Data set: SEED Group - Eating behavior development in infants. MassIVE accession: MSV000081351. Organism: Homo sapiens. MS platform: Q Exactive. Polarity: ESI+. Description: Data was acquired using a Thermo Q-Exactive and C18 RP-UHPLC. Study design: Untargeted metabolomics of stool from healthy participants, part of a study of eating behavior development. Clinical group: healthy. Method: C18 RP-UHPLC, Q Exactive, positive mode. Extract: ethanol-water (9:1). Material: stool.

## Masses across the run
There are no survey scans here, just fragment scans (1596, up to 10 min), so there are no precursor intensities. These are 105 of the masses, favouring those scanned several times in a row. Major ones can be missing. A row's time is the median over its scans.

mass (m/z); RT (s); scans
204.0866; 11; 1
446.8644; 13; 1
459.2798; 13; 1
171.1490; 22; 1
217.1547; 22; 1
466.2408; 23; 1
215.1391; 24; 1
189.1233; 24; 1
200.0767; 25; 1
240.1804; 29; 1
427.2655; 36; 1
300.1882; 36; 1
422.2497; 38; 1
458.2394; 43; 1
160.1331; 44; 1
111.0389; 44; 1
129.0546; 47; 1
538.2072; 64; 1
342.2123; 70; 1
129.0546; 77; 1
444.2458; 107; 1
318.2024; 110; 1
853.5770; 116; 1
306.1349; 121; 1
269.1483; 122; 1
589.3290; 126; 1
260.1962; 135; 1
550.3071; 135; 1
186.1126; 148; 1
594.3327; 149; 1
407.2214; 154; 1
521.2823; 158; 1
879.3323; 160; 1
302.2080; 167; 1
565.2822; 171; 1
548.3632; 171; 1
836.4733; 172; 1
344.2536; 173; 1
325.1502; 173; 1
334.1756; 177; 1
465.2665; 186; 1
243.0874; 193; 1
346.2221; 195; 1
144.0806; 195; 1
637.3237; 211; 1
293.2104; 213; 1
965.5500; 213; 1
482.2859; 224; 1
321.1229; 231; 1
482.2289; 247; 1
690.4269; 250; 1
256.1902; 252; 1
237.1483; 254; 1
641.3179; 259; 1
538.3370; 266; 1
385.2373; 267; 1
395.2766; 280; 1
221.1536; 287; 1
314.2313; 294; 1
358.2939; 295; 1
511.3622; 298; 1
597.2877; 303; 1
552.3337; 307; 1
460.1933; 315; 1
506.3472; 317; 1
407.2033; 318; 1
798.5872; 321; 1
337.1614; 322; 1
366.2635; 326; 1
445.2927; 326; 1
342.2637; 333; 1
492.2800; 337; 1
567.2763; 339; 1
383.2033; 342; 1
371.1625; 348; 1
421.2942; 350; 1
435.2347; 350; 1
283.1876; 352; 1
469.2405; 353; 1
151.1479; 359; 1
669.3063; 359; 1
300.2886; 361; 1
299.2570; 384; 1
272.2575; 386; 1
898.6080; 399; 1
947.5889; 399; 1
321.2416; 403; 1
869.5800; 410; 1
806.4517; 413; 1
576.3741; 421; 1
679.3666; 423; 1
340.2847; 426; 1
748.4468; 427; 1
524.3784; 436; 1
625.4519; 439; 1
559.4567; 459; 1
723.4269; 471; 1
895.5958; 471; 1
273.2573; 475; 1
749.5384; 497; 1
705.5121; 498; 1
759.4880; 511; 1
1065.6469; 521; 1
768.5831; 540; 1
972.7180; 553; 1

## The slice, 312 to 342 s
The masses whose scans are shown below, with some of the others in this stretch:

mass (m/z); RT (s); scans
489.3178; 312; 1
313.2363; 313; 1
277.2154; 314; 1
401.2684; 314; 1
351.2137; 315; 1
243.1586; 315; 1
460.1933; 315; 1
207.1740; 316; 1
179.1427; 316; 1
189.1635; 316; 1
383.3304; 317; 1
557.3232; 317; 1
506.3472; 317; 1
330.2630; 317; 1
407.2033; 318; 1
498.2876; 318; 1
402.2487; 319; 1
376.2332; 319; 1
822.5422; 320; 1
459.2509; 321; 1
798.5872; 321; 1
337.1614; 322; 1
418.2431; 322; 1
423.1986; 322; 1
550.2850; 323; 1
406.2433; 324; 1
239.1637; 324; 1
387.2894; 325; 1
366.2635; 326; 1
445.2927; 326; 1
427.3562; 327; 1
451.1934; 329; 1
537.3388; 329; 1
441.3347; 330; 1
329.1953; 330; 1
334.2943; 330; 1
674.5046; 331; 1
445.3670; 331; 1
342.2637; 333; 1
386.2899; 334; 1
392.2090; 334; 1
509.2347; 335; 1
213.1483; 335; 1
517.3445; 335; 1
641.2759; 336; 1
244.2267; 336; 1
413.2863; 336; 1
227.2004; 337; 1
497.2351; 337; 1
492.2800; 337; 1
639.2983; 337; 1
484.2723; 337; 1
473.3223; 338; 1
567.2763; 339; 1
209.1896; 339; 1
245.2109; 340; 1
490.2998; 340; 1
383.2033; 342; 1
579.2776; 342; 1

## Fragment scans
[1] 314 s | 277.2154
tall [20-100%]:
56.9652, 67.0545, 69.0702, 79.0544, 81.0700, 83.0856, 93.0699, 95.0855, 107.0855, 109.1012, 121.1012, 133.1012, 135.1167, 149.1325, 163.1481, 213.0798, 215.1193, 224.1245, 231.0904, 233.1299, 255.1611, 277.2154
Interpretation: Formula only (level 4): ion C18H29O2+; adduct uncertain.
Peak formulas, by exact mass:
67.0545 C5H7+
69.0702 C5H9+
79.0544 C6H7+
81.0700 C6H9+
83.0856 C6H11+
93.0699 C7H9+
95.0855 C7H11+
107.0855 C8H11+
109.1012 C8H13+
135.1167 C10H15+
149.1325 C11H17+
163.1481 C12H19+
277.2154 C18H29O2+ (precursor)

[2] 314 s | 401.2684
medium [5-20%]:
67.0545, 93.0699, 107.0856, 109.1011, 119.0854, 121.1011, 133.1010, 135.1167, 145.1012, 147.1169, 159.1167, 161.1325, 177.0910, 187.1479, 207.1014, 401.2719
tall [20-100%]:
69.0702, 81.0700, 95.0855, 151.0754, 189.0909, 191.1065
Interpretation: Likely formula C25H36O4 ([M+H]+, ion C25H37O4+). (p = 0.74).
Candidates for C25H36O4 [M+H]+, with the chance of each:
11'-carboxy-gamma-tocotrienol, CC(=CCCC1(C)CCc2cc(O)c(C)c(C)c2O1)CCC=C(C)CCC(=O)O (10%)
other (90%)
Peak formulas, by exact mass:
67.0545 C5H7+
69.0702 C5H9+
81.0700 C6H9+
93.0699 C7H9+
95.0855 C7H11+
107.0856 C8H11+
109.1011 C8H13+
119.0854 C9H11+
135.1167 C10H15+
145.1012 C11H13+
147.1169 C11H15+
151.0754 C9H11O2+
159.1167 C12H15+
161.1325 C12H17+
177.0910 C11H13O2+
187.1479 C14H19+
189.0909 C12H13O2+
191.1065 C12H15O2+
207.1014 C12H15O3+
401.2719 C25H37O4+ (precursor)

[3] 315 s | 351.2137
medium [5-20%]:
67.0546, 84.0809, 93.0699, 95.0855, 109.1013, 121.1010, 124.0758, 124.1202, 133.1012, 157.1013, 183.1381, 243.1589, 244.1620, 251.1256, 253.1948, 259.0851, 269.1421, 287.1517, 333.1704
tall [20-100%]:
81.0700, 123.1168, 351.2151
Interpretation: Fragments with one fitting formula: 157.1013 C12H13+, 124.0758 C7H10NO+, 123.1168 C9H15+, 109.1013 C8H13+, 95.0855 C7H11+, 93.0699 C7H9+, 84.0809 C5H10N+, 81.0700 C6H9+, 67.0546 C5H7+.

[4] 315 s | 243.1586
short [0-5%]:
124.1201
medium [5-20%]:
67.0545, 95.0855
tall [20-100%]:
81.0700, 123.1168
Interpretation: Likely formula C13H22O4 ([M+H]+, ion C13H23O4+). (p = 0.94).
Peak formulas, by exact mass:
67.0545 C5H7+
81.0700 C6H9+
95.0855 C7H11+
123.1168 C9H15+

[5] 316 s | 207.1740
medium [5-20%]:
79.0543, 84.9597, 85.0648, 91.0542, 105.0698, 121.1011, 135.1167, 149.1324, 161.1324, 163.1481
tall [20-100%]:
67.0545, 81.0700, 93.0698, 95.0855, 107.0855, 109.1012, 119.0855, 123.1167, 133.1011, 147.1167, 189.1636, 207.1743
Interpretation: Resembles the [M+H]+ spectrum of b-Caryophyllene oxide (C=C1CCC2OC2(C)CCC2C1CC2(C)C, m/z 221.1900); the precursor differs by -CH2. So [M+H]+ of C14H22O. Reads as one CH2 fewer (demethylated form or lower homolog). The scaffold is a hypothesis.
Peak formulas, by exact mass:
67.0545 C5H7+
79.0543 C6H7+
81.0700 C6H9+
85.0648 C5H9O+
91.0542 C7H7+
93.0698 C7H9+
95.0855 C7H11+
105.0698 C8H9+
107.0855 C8H11+
109.1012 C8H13+ loss of C6H10O
119.0855 C9H11+ loss of C5H12O
123.1167 C9H15+ loss of C5H8O
135.1167 C10H15+ loss of C4H8O
147.1167 C11H15+ loss of C3H8O
149.1324 C11H17+ loss of C3H6O
161.1324 C12H17+ loss of C2H6O
163.1481 C12H19+ loss of C2H4O
189.1636 C14H21+ loss of H2O
207.1743 C14H23O+ (precursor)

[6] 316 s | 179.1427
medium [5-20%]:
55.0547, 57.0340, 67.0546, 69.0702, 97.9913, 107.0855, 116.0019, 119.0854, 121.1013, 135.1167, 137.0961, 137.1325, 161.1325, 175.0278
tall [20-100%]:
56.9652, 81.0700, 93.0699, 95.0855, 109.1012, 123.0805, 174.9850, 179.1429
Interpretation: Composition C12H19O+; not identified further. (p = 1.00).
Peak formulas, by exact mass:
55.0547 C4H7+
57.0340 C3H5O+
67.0546 C5H7+
69.0702 C5H9+
81.0700 C6H9+ loss of C6H10O
93.0699 C7H9+ loss of C5H10O
95.0855 C7H11+ loss of C5H8O
107.0855 C8H11+ loss of C4H8O
109.1012 C8H13+ loss of C4H6O
119.0854 C9H11+ loss of C3H8O
123.0805 C8H11O+ loss of C4H8
135.1167 C10H15+ loss of C2H4O
137.0961 C9H13O+ loss of C3H6
137.1325 C10H17+ loss of C2H2O
161.1325 C12H17+ loss of H2O
179.1429 C12H19O+ (precursor)

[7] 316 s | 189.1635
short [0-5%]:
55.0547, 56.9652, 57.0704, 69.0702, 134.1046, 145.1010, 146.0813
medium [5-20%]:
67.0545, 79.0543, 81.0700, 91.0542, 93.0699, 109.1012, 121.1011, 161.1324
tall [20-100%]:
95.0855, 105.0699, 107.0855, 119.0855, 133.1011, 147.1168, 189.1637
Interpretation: Elutes with scan 5, and together they fit one molecule, C14H22O, as [M+H]+ there and [M+H-H2O]+ here. That would make the ion C14H21+.
Peak formulas, by exact mass:
55.0547 C4H7+
57.0704 C4H9+
67.0545 C5H7+
69.0702 C5H9+
79.0543 C6H7+
81.0700 C6H9+
91.0542 C7H7+ loss of C7H14
93.0699 C7H9+ loss of C7H12
95.0855 C7H11+ loss of C7H10
105.0699 C8H9+ loss of C6H12
107.0855 C8H11+ loss of C6H10
109.1012 C8H13+ loss of C6H8
119.0855 C9H11+ loss of C5H10
147.1168 C11H15+ loss of C3H6
161.1324 C12H17+ loss of C2H4
189.1637 C14H21+ (precursor)

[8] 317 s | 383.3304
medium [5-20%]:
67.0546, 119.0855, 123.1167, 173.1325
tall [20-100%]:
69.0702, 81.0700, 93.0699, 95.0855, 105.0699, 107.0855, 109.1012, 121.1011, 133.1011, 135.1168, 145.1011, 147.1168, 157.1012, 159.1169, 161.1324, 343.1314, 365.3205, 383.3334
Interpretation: Composition C27H43O+; not identified further. (p = 1.00). Class: Steroids and steroid derivatives.
Peak formulas, by exact mass:
67.0546 C5H7+
69.0702 C5H9+
81.0700 C6H9+
93.0699 C7H9+
95.0855 C7H11+
105.0699 C8H9+
107.0855 C8H11+
109.1012 C8H13+
119.0855 C9H11+
123.1167 C9H15+
135.1168 C10H15+
145.1011 C11H13+
147.1168 C11H15+
157.1012 C12H13+
159.1169 C12H15+
161.1324 C12H17+
173.1325 C13H17+
365.3205 C27H41+ loss of H2O
383.3334 C27H43O+ (precursor)

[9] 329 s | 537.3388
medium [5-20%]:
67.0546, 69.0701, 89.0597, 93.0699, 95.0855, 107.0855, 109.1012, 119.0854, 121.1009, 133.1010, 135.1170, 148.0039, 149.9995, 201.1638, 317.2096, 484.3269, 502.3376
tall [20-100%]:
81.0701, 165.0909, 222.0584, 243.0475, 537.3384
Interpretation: Fragments with one fitting formula: 135.1170 C10H15+, 119.0854 C9H11+, 109.1012 C8H13+, 107.0855 C8H11+, 95.0855 C7H11+, 93.0699 C7H9+, 89.0597 C4H9O2+, 81.0701 C6H9+, 69.0701 C5H9+, 67.0546 C5H7+.

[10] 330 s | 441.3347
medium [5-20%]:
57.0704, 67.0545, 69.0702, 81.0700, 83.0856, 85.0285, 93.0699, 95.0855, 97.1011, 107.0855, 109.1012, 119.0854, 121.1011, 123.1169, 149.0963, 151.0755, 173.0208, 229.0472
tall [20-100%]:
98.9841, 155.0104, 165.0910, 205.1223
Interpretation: Composition C29H45O3+; not identified further. This scan alone may not settle the call. Much of the strong signal is not assigned to this ion.

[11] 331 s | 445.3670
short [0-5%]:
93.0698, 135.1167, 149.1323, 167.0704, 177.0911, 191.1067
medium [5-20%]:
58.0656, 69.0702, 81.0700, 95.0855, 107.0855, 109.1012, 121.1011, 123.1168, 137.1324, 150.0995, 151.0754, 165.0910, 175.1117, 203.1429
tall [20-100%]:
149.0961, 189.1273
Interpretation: Likely formula C29H48O3 ([M+H]+, ion C29H49O3+). (p = 0.70). Class: Prenol lipids.
Candidates for C29H48O3 [M+H]+, with the chance of each:
Cc1cc(C)c2c(c1C)OC(C)(CCCC(C)CCCC(C)CCCC(C)C(=O)O)CC2 (in silico) (12%)
other (88%)
Peak formulas, by exact mass:
69.0702 C5H9+
81.0700 C6H9+
93.0698 C7H9+
95.0855 C7H11+
107.0855 C8H11+
109.1012 C8H13+
123.1168 C9H15+
135.1167 C10H15+
137.1324 C10H17+
149.0961 C10H13O+
149.1323 C11H17+
151.0754 C9H11O2+
165.0910 C10H13O2+
175.1117 C12H15O+
177.0911 C11H13O2+
189.1273 C13H17O+
191.1067 C12H15O2+
203.1429 C14H19O+

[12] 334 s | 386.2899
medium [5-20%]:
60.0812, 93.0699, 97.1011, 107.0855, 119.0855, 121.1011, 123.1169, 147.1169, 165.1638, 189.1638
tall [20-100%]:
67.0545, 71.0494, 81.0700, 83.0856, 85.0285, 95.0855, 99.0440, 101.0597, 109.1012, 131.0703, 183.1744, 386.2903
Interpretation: Likely formula C21H39NO5 ([M+H]+, ion C21H40NO5+). (p = 0.70).
Candidates for C21H39NO5 [M+H]+, with the chance of each:
CCCCC=CCCCCCC(O)CC(=O)OC(CCC(=O)[O-])[N+](C)(C)C (in silico) (10%)
other (90%)
Peak formulas, by exact mass:
60.0812 C3H10N+
67.0545 C5H7+
71.0494 C4H7O+
81.0700 C6H9+
83.0856 C6H11+
85.0285 C4H5O2+
93.0699 C7H9+
95.0855 C7H11+
97.1011 C7H13+
99.0440 C5H7O2+
101.0597 C5H9O2+
107.0855 C8H11+
109.1012 C8H13+
119.0855 C9H11+
123.1169 C9H15+
131.0703 C6H11O3+
147.1169 C11H15+
165.1638 C12H21+
183.1744 C12H23O+
189.1638 C14H21+
386.2903 C21H40NO5+ (precursor)

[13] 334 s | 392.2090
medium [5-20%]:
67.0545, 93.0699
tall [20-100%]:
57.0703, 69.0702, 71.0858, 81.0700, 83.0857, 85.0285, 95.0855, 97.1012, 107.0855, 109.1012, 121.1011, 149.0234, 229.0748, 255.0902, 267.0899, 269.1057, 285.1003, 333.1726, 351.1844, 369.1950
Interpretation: Fragments with one fitting formula: 109.1012 C8H13+, 107.0855 C8H11+, 97.1012 C7H13+, 95.0855 C7H11+, 93.0699 C7H9+, 85.0285 C4H5O2+, 83.0857 C6H11+, 81.0700 C6H9+, 71.0858 C5H11+, 69.0702 C5H9+, 67.0545 C5H7+, 57.0703 C4H9+.

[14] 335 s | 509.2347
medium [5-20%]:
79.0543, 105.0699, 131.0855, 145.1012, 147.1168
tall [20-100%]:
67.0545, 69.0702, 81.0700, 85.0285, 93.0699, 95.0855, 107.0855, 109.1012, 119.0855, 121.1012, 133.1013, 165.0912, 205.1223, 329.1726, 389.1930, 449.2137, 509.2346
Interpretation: Likely formula C24H38O10 ([M+Na]+, ion C24H38NaO10+). (p = 0.85).
Peak formulas, by exact mass:
67.0545 C5H7+
69.0702 C5H9+
79.0543 C6H7+
81.0700 C6H9+
85.0285 C4H5O2+
93.0699 C7H9+
95.0855 C7H11+
105.0699 C8H9+
107.0855 C8H11+
109.1012 C8H13+
119.0855 C9H11+
131.0855 C10H11+
145.1012 C11H13+
147.1168 C11H15+
165.0912 C10H13O2+
205.1223 C13H17O2+
329.1726 C18H26NaO4+
389.1930 C20H30NaO6+
449.2137 C22H34NaO8+ loss of C2H4O2
509.2346 C24H38NaO10+ (precursor)

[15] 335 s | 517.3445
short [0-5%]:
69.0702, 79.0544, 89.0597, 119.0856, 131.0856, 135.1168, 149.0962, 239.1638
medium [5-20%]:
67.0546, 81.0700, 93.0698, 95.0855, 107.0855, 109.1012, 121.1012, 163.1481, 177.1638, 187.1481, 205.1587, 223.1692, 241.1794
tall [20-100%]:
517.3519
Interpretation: Fragments with one fitting formula: 163.1481 C12H19+, 149.0962 C10H13O+, 135.1168 C10H15+, 131.0856 C10H11+, 119.0856 C9H11+, 109.1012 C8H13+, 107.0855 C8H11+, 95.0855 C7H11+, 93.0698 C7H9+, 89.0597 C4H9O2+, 81.0700 C6H9+, 79.0544 C6H7+, 69.0702 C5H9+, 67.0546 C5H7+.

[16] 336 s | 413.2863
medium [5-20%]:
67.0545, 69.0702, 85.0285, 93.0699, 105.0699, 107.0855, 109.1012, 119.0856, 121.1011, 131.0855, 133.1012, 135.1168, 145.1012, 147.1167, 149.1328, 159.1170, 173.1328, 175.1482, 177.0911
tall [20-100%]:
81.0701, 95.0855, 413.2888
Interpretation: Tentative composition C23H41O6+.
Peak formulas, by exact mass:
67.0545 C5H7+
69.0702 C5H9+
81.0701 C6H9+
85.0285 C4H5O2+
93.0699 C7H9+
95.0855 C7H11+
105.0699 C8H9+
107.0855 C8H11+
109.1012 C8H13+
119.0856 C9H11+
131.0855 C10H11+
135.1168 C10H15+
145.1012 C11H13+
147.1167 C11H15+
149.1328 C11H17+
159.1170 C12H15+
173.1328 C13H17+
175.1482 C13H19+
177.0911 C11H13O2+
413.2888 C23H41O6+ (precursor)

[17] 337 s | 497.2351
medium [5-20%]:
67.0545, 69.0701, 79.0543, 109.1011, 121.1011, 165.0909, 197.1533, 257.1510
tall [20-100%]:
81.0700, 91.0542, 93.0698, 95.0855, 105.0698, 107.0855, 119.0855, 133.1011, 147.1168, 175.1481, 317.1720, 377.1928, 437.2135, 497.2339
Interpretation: Neutral losses: C2H4O2 to 437.2135, C6H12O6 to 317.1720. Fragments with one fitting formula: 147.1168 C11H15+, 119.0855 C9H11+, 109.1011 C8H13+, 107.0855 C8H11+, 105.0698 C8H9+, 95.0855 C7H11+, 93.0698 C7H9+, 91.0542 C7H7+, 81.0700 C6H9+, 79.0543 C6H7+, 69.0701 C5H9+, 67.0545 C5H7+. Tentative formulas, best first: C20H37N2O12+ 0.11; C23H38NaO10+ 0.09.

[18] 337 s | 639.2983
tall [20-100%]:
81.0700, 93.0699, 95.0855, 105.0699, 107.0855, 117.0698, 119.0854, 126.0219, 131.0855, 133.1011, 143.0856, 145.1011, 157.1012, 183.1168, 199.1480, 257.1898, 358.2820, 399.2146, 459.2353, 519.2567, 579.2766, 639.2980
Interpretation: Likely formula C30H48O13 ([M+Na]+, ion C30H48NaO13+). This ion alone may not settle the call. (p = 0.82).
Peak formulas, by exact mass:
81.0700 C6H9+
93.0699 C7H9+
95.0855 C7H11+
105.0699 C8H9+
107.0855 C8H11+
117.0698 C9H9+
119.0854 C9H11+
131.0855 C10H11+
143.0856 C11H11+
145.1011 C11H13+
157.1012 C12H13+
183.1168 C14H15+
199.1480 C15H19+
257.1898 C18H25O+
399.2146 C22H32NaO5+
459.2353 C24H36NaO7+
579.2766 C28H44NaO11+ loss of C2H4O2
639.2980 C30H48NaO13+ (precursor)

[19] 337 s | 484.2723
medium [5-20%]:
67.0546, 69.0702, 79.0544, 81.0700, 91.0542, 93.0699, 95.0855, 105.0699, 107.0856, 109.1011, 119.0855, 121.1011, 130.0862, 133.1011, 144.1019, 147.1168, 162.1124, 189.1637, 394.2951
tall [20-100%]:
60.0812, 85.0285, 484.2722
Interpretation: Tentative formulas, best first: C25H42NO6S+ 0.82; C21H42NO11+ 0.13. If C25H42NO6S+: assigned product ions: 394.2951 C23H40NO4+, 189.1637 C14H21+, 162.1124 C7H16NO3+, 147.1168 C11H15+, 144.1019 C7H14NO2+, 130.0862 C6H12NO2+, 119.0855 C9H11+, 109.1011 C8H13+, 107.0856 C8H11+, 105.0699 C8H9+, 95.0855 C7H11+, 93.0699 C7H9+, 91.0542 C7H7+, 85.0285 C4H5O2+, 81.0700 C6H9+, 79.0544 C6H7+, 69.0702 C5H9+, 67.0546 C5H7+, 60.0812 C3H10N+.

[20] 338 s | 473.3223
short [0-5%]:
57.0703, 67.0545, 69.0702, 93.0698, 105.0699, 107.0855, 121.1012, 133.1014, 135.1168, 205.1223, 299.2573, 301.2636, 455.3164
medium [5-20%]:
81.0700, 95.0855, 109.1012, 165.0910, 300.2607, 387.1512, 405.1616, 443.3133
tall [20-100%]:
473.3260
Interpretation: Neutral losses: CH2O to 443.3133. Fragments with one fitting formula: 135.1168 C10H15+, 109.1012 C8H13+, 107.0855 C8H11+, 105.0699 C8H9+, 95.0855 C7H11+, 93.0698 C7H9+, 81.0700 C6H9+, 69.0702 C5H9+, 67.0545 C5H7+, 57.0703 C4H9+.

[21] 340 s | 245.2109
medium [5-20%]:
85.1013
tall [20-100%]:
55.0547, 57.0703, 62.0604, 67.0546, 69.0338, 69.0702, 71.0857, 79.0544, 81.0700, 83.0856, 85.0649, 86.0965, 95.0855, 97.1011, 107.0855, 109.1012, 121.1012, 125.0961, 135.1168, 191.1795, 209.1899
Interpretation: Neutral losses: 2 H2O to 209.1899, 3 H2O to 191.1795. Fragments with one fitting formula: 97.1011 C7H13+, 85.1013 C6H13+, 85.0649 C5H9O+, 83.0856 C6H11+, 71.0857 C5H11+, 69.0702 C5H9+, 57.0703 C4H9+, 55.0547 C4H7+.

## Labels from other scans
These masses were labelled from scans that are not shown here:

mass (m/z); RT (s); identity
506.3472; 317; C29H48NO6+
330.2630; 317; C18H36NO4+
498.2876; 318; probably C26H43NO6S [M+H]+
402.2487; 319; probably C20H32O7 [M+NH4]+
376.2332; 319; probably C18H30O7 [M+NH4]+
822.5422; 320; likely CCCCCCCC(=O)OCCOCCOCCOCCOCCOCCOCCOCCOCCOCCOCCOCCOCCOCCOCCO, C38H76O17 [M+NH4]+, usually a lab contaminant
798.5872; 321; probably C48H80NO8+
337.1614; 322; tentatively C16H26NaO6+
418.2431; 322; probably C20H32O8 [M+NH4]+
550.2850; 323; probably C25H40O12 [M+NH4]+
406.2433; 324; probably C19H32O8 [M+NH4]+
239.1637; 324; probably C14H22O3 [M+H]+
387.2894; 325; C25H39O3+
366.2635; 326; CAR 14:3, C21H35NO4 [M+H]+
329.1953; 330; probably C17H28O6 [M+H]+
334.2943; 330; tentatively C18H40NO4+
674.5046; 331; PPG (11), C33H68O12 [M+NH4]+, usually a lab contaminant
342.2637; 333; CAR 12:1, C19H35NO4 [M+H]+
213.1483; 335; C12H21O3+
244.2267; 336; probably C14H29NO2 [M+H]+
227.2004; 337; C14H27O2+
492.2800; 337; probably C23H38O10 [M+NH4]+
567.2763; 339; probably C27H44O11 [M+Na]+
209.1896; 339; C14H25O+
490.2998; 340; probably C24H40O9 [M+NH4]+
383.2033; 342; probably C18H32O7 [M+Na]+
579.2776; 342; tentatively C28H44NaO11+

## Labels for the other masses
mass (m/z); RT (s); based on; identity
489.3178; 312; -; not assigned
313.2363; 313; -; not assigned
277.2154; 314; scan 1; C18H29O2+
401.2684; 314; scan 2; probably C25H36O4 [M+H]+
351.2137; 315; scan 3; not assigned
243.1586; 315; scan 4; probably C13H22O4 [M+H]+
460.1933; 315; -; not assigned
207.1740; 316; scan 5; probably C14H22O [M+H]+
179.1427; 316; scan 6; C12H19O+
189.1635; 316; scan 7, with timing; probably [M+H-H2O]+ of the molecule that gives 207.1740 (C14H22O)
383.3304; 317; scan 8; C27H43O+
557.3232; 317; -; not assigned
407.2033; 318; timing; probably [M+Na]+ of the molecule that gives 402.2487 (C20H32O7)
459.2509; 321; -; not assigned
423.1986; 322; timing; probably [M+Na]+ of the molecule that gives 418.2431 (C20H32O8)
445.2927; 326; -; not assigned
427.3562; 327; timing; probably [M+H-H2O]+ of the molecule that gives 445.3670 (C29H48O3)
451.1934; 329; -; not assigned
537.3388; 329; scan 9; not assigned
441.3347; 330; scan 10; probably C29H45O3+ (the spectrum may be mixed)
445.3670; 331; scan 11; probably C29H48O3 [M+H]+
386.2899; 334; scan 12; probably C21H39NO5 [M+H]+
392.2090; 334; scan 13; not assigned
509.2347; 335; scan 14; probably C24H38O10 [M+Na]+
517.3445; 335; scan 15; not assigned
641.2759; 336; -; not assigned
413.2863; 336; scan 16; tentatively C23H41O6+
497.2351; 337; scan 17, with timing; probably [M+Na]+ of the molecule that gives 492.2800 (C23H38O10)
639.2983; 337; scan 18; probably C30H48O13 [M+Na]+
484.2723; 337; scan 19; not assigned
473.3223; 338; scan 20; not assigned
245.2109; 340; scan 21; not assigned

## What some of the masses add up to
- At 316 s, 2 masses probably come from one molecule, C14H22O: 207.1740 [M+H]+ and 189.1635 [M+H-H2O]+.
- At 319 s, 2 masses probably come from one molecule, C20H32O7: 402.2487 [M+NH4]+ and 407.2033 [M+Na]+.
- At 322 s, 2 masses probably come from one molecule, C20H32O8: 418.2431 [M+NH4]+ and 423.1986 [M+Na]+.
- At 331 s, 2 masses probably come from one molecule, C29H48O3: 445.3670 [M+H]+ and 427.3562 [M+H-H2O]+.
- At 337 s, 2 masses probably come from one molecule, C23H38O10: 492.2800 [M+NH4]+ and 497.2351 [M+Na]+.